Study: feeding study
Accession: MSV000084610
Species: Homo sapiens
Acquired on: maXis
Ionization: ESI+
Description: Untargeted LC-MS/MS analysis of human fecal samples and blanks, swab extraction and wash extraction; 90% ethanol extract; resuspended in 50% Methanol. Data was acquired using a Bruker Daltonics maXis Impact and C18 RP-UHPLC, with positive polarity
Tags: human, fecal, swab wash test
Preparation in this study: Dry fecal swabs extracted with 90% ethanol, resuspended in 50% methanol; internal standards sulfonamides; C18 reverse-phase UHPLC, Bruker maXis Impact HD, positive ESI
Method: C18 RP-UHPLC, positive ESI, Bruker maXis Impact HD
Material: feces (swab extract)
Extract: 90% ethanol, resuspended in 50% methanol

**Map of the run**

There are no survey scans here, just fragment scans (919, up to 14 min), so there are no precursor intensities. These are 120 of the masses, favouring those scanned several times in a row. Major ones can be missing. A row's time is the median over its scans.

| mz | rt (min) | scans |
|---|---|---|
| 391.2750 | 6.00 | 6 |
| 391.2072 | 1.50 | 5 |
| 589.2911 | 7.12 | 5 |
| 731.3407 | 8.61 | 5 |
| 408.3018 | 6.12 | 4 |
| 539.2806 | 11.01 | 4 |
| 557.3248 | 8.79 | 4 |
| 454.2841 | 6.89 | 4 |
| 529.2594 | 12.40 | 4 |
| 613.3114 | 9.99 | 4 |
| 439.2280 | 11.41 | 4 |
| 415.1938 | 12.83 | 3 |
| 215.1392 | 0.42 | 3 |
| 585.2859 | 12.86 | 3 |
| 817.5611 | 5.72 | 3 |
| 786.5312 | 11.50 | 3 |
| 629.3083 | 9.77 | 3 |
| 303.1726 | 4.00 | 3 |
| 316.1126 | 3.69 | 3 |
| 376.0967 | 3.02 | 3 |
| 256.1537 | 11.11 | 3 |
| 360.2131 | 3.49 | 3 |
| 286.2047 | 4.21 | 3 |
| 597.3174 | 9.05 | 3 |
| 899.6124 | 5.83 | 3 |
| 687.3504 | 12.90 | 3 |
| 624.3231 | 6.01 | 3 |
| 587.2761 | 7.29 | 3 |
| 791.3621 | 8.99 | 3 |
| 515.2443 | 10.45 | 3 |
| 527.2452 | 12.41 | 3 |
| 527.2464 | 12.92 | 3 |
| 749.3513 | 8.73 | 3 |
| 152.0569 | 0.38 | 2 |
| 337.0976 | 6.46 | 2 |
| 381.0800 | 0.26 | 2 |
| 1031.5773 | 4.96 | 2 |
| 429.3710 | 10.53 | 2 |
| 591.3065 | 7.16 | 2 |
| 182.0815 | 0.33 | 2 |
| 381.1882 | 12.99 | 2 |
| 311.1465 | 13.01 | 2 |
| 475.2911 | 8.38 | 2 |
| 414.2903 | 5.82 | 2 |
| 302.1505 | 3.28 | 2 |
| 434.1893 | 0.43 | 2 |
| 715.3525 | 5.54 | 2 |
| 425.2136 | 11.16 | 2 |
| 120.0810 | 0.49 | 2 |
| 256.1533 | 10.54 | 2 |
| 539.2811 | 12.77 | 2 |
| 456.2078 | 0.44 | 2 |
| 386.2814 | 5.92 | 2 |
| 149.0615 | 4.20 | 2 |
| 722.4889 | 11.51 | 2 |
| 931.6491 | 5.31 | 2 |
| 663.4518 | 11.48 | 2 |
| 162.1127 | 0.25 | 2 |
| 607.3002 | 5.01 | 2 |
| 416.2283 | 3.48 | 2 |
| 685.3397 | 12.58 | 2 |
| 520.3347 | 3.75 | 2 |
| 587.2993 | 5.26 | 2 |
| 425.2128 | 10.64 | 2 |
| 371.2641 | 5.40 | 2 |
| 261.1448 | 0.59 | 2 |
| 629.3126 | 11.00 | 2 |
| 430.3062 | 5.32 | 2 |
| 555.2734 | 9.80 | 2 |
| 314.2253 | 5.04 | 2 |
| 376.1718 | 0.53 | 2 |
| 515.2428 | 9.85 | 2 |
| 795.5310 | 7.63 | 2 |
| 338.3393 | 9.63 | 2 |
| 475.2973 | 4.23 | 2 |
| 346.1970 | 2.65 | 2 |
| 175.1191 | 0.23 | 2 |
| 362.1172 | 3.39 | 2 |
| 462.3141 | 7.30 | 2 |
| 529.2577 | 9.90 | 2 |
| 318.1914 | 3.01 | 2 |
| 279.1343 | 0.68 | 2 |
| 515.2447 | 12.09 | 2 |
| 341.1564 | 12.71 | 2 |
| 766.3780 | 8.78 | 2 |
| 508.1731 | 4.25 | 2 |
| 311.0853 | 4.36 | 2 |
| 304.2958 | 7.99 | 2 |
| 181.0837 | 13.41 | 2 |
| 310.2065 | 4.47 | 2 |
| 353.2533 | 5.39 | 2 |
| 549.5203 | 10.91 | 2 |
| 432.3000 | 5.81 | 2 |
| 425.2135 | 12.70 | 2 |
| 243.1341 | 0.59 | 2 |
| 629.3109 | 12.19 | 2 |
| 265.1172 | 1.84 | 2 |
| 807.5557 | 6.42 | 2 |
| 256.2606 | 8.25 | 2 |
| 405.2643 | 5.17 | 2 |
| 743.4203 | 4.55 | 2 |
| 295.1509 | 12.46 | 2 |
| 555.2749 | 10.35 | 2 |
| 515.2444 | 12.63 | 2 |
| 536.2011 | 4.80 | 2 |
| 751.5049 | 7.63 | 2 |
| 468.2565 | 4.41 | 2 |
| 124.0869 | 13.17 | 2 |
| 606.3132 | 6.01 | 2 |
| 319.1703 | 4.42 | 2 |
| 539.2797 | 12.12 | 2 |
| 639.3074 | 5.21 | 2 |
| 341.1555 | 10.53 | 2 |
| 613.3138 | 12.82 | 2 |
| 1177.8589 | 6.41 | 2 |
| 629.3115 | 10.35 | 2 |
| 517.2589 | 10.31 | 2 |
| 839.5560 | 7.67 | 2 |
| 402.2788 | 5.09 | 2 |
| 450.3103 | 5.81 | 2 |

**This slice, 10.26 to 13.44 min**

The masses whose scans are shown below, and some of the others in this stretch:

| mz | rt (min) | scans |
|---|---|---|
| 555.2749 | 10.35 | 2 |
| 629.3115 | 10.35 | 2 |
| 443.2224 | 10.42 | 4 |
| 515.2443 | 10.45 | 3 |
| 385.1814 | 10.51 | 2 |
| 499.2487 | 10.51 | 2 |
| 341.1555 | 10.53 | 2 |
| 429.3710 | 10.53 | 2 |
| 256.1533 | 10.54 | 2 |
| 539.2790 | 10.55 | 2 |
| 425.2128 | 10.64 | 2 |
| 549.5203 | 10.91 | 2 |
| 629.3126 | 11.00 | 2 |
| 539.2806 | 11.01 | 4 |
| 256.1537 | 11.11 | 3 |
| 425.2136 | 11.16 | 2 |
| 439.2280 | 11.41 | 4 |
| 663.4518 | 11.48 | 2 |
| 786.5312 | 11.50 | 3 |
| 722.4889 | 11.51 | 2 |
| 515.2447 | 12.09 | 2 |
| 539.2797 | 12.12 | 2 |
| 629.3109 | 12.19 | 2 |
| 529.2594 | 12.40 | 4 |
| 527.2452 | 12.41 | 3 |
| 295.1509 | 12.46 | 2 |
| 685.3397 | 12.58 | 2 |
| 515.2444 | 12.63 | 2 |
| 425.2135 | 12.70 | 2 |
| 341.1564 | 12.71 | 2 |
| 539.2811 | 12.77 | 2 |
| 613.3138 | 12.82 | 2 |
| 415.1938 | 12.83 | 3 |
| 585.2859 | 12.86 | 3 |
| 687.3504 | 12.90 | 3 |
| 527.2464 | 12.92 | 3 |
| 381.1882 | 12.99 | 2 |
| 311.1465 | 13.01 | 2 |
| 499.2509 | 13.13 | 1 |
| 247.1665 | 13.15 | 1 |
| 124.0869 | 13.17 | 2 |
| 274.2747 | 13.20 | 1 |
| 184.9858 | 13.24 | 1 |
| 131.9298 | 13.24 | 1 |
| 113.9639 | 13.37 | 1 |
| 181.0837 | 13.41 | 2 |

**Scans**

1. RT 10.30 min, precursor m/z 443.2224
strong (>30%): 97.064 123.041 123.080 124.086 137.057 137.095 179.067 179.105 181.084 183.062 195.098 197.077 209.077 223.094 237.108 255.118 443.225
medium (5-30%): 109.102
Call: Best ion formula, uncertain: C20H36NaO9+. A better scan would help confirm this. Estimated probability 0.64.
Peaks:
- 443.225: precursor
- 237.108: C11H18NaO4+
- 223.094: C10H16NaO4+
- 209.077: C9H14NaO4+
- 197.077: C8H14NaO4+
- 195.098: C9H16NaO3+
- 183.062: C7H12NaO4+
- 181.084: C8H14NaO3+
- 179.105: C9H16NaO2+
- 179.067: C8H12NaO3+
- 137.057: C6H10NaO2+
- 109.102: C8H13+
- 97.064: C6H9O+

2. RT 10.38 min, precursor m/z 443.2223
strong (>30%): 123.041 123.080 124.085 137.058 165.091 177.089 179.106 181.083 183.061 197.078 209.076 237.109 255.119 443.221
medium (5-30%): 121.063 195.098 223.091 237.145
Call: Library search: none. No confident formula.

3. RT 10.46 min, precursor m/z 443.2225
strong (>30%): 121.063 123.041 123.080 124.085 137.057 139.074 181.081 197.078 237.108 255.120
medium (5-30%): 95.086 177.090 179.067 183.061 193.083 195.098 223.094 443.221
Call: Best ion formula, uncertain: C20H36NaO9+. A better scan would help confirm this. Estimated probability 0.64.
Peaks:
- 255.120: C11H20NaO5+
- 223.094: C10H16NaO4+
- 197.078: C8H14NaO4+
- 195.098: C9H16NaO3+
- 193.083: C9H14NaO3+
- 183.061: C7H12NaO4+
- 179.067: C8H12NaO3+
- 137.057: C6H10NaO2+
- 121.063: C6H10NaO+
- 95.086: C7H11+

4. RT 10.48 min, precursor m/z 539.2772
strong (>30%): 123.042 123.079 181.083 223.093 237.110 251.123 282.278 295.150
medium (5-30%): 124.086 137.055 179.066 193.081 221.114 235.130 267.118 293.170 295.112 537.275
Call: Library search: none. No confident formula.

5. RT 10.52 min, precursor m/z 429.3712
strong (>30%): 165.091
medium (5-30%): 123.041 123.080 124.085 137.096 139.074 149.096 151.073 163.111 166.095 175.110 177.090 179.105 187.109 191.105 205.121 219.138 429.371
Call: Best ion formula, uncertain: C29H49O2+. Estimated probability 0.58.
Peaks:
- 429.371: precursor
- 219.138: C14H19O2+
- 205.121: C13H17O2+
- 177.090: C11H13O2+
- 165.091: C10H13O2+
- 163.111: C11H15O+
- 149.096: C10H13O+
- 139.074: C8H11O2+
- 137.096: C9H13O+

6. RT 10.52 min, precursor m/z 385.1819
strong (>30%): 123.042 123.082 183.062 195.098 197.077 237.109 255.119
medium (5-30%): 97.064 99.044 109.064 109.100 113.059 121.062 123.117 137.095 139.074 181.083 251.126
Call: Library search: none. No confident formula.

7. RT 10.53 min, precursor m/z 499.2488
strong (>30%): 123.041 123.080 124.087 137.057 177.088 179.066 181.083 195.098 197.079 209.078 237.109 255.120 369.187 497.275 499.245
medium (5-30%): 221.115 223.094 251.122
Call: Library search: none. No confident formula.

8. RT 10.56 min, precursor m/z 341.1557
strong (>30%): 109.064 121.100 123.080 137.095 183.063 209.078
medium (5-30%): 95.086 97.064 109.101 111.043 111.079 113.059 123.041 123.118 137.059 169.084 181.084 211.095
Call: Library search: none. Formula candidates: C15H26NaO7+, score 0.09. By mass alone: 123.118 C9H15+, 95.086 C7H11+.

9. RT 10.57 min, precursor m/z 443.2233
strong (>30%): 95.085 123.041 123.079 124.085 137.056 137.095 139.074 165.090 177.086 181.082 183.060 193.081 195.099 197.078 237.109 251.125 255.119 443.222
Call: Best ion formula, uncertain: C20H36NaO9+. A better scan would help confirm this. Estimated probability 0.70.
Peaks:
- 443.222: precursor
- 255.119: C11H20NaO5+
- 251.125: C12H20NaO4+
- 237.109: C11H18NaO4+
- 197.078: C8H14NaO4+
- 195.099: C9H16NaO3+
- 139.074: C6H12NaO2+
- 137.056: C6H10NaO2+
- 95.085: C7H11+

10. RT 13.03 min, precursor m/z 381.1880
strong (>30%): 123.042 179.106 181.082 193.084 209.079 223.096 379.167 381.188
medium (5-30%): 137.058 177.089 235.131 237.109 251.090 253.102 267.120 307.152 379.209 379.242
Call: Likely formula C18H30O7 ([M+Na]+, ion C18H30NaO7+). Estimated probability 0.92.
Peaks:
- 381.188: precursor
- 267.120: C12H20NaO5+
- 251.090: C11H16NaO5+
- 237.109: C11H18NaO4+
- 235.131: C12H20NaO3+
- 209.079: C9H14NaO4+
- 193.084: C9H14NaO3+
- 177.089: C9H14NaO2+
- 137.058: C6H10NaO2+

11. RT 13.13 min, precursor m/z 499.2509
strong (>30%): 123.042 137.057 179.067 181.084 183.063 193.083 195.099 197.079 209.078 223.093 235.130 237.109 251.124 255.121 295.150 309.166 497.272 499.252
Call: Best ion formula, uncertain: C23H40NaO10+. A better scan would help confirm this. Estimated probability 0.71.
Peaks:
- 499.252: precursor
- 309.166: C15H26NaO5+
- 295.150: C14H24NaO5+
- 255.121: C11H20NaO5+
- 251.124: C12H20NaO4+
- 237.109: C11H18NaO4+
- 235.130: C12H20NaO3+
- 223.093: C10H16NaO4+
- 209.078: C9H14NaO4+
- 195.099: C9H16NaO3+
- 193.083: C9H14NaO3+
- 183.063: C7H12NaO4+
- 181.084: C8H14NaO3+
- 179.067: C8H12NaO3+
- 137.057: C6H10NaO2+

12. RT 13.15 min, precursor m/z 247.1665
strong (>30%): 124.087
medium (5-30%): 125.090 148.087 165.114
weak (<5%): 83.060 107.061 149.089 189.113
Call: Best ion formula, uncertain: C12H19N6+. Estimated probability 0.74.
Peaks:
- 165.114: C8H13N4+ loss of C4H6N2
- 148.087: C8H10N3+ loss of C4H9N3
- 124.087: C6H10N3+
- 107.061: C6H7N2+

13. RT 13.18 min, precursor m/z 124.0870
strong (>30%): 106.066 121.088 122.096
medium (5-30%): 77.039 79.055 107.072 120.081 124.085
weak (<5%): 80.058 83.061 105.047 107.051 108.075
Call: Best ion formula, uncertain: C6H10N3+. A better scan would help confirm this. Much of the strong signal is not assigned to this ion.

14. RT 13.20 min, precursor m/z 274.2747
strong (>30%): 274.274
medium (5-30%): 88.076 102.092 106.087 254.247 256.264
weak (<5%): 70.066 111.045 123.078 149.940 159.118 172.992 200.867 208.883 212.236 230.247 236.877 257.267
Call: Best ion formula, uncertain: C16H36NO2+. Estimated probability 0.89.
Peaks:
- 274.274: precursor
- 256.264: C16H34NO+ loss of H2O
- 230.247: C14H32NO+ loss of C2H4O
- 212.236: C14H30N+ loss of C2H6O2
- 106.087: C4H12NO2+
- 102.092: C5H12NO+
- 88.076: C4H10NO+
- 70.066: C4H8N+

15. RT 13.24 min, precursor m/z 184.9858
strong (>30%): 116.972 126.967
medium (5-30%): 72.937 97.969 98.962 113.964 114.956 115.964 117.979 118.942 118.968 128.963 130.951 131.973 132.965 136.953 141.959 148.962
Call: Reads as inorganic or metal-containing ion. Estimated probability 0.80.

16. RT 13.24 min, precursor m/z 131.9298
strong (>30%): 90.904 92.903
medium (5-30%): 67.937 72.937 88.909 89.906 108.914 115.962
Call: Reads as inorganic or metal-containing ion. Estimated probability 0.80.

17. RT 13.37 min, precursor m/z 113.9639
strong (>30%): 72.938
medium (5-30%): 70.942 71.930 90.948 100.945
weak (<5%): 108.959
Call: Reads as inorganic or metal-containing ion. Estimated probability 0.80.

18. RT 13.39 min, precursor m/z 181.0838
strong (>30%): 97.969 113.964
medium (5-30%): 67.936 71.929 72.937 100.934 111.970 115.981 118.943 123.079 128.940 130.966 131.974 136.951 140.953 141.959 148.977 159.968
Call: Reads as inorganic or metal-containing ion. Estimated probability 0.80.

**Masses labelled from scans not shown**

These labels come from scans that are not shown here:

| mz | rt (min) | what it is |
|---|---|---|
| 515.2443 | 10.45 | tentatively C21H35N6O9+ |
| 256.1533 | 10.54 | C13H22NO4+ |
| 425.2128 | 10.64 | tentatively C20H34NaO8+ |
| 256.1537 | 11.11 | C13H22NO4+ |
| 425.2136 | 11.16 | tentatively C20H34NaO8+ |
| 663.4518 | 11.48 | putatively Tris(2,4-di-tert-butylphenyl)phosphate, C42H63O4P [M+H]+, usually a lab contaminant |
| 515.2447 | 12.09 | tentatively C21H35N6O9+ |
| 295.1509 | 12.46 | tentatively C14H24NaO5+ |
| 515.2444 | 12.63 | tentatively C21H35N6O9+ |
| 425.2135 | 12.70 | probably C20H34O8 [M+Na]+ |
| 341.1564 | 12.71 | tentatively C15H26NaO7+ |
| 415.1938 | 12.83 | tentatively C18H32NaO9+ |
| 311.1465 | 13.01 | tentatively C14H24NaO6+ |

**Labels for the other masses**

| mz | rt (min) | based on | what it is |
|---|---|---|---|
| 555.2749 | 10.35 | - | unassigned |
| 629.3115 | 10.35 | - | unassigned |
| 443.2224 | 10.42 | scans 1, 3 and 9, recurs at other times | tentatively C20H36NaO9+ (perhaps background, or a peak's tail) |
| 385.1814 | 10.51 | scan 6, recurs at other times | unassigned (perhaps background, or a peak's tail) |
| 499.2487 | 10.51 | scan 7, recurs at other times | unassigned (perhaps background, or a peak's tail) |
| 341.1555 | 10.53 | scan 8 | unassigned |
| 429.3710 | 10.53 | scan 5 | tentatively C29H49O2+ |
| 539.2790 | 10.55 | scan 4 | unassigned |
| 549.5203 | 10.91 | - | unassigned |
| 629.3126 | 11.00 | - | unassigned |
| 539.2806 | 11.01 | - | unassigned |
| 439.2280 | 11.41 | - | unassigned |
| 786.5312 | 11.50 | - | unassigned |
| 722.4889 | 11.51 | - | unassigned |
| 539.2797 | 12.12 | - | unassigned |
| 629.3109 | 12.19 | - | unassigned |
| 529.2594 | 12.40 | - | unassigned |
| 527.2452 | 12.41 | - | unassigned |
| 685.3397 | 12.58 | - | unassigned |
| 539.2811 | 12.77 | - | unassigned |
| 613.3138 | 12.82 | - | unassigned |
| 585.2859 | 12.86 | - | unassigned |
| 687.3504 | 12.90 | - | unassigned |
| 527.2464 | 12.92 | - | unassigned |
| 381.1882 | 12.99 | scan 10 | probably C18H30O7 [M+Na]+ |
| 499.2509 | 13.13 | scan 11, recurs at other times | tentatively C23H40NaO10+ (perhaps background, or a peak's tail) |
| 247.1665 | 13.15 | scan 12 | tentatively C12H19N6+ |
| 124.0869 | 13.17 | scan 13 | tentatively C6H10N3+ (the spectrum may be mixed) |
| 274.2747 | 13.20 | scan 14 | tentatively C16H36NO2+ |
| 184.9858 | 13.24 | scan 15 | probably an inorganic or metal-containing ion |
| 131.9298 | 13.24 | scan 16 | probably an inorganic or metal-containing ion |
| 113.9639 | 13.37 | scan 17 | probably an inorganic or metal-containing ion |
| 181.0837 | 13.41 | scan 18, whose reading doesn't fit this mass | unassigned |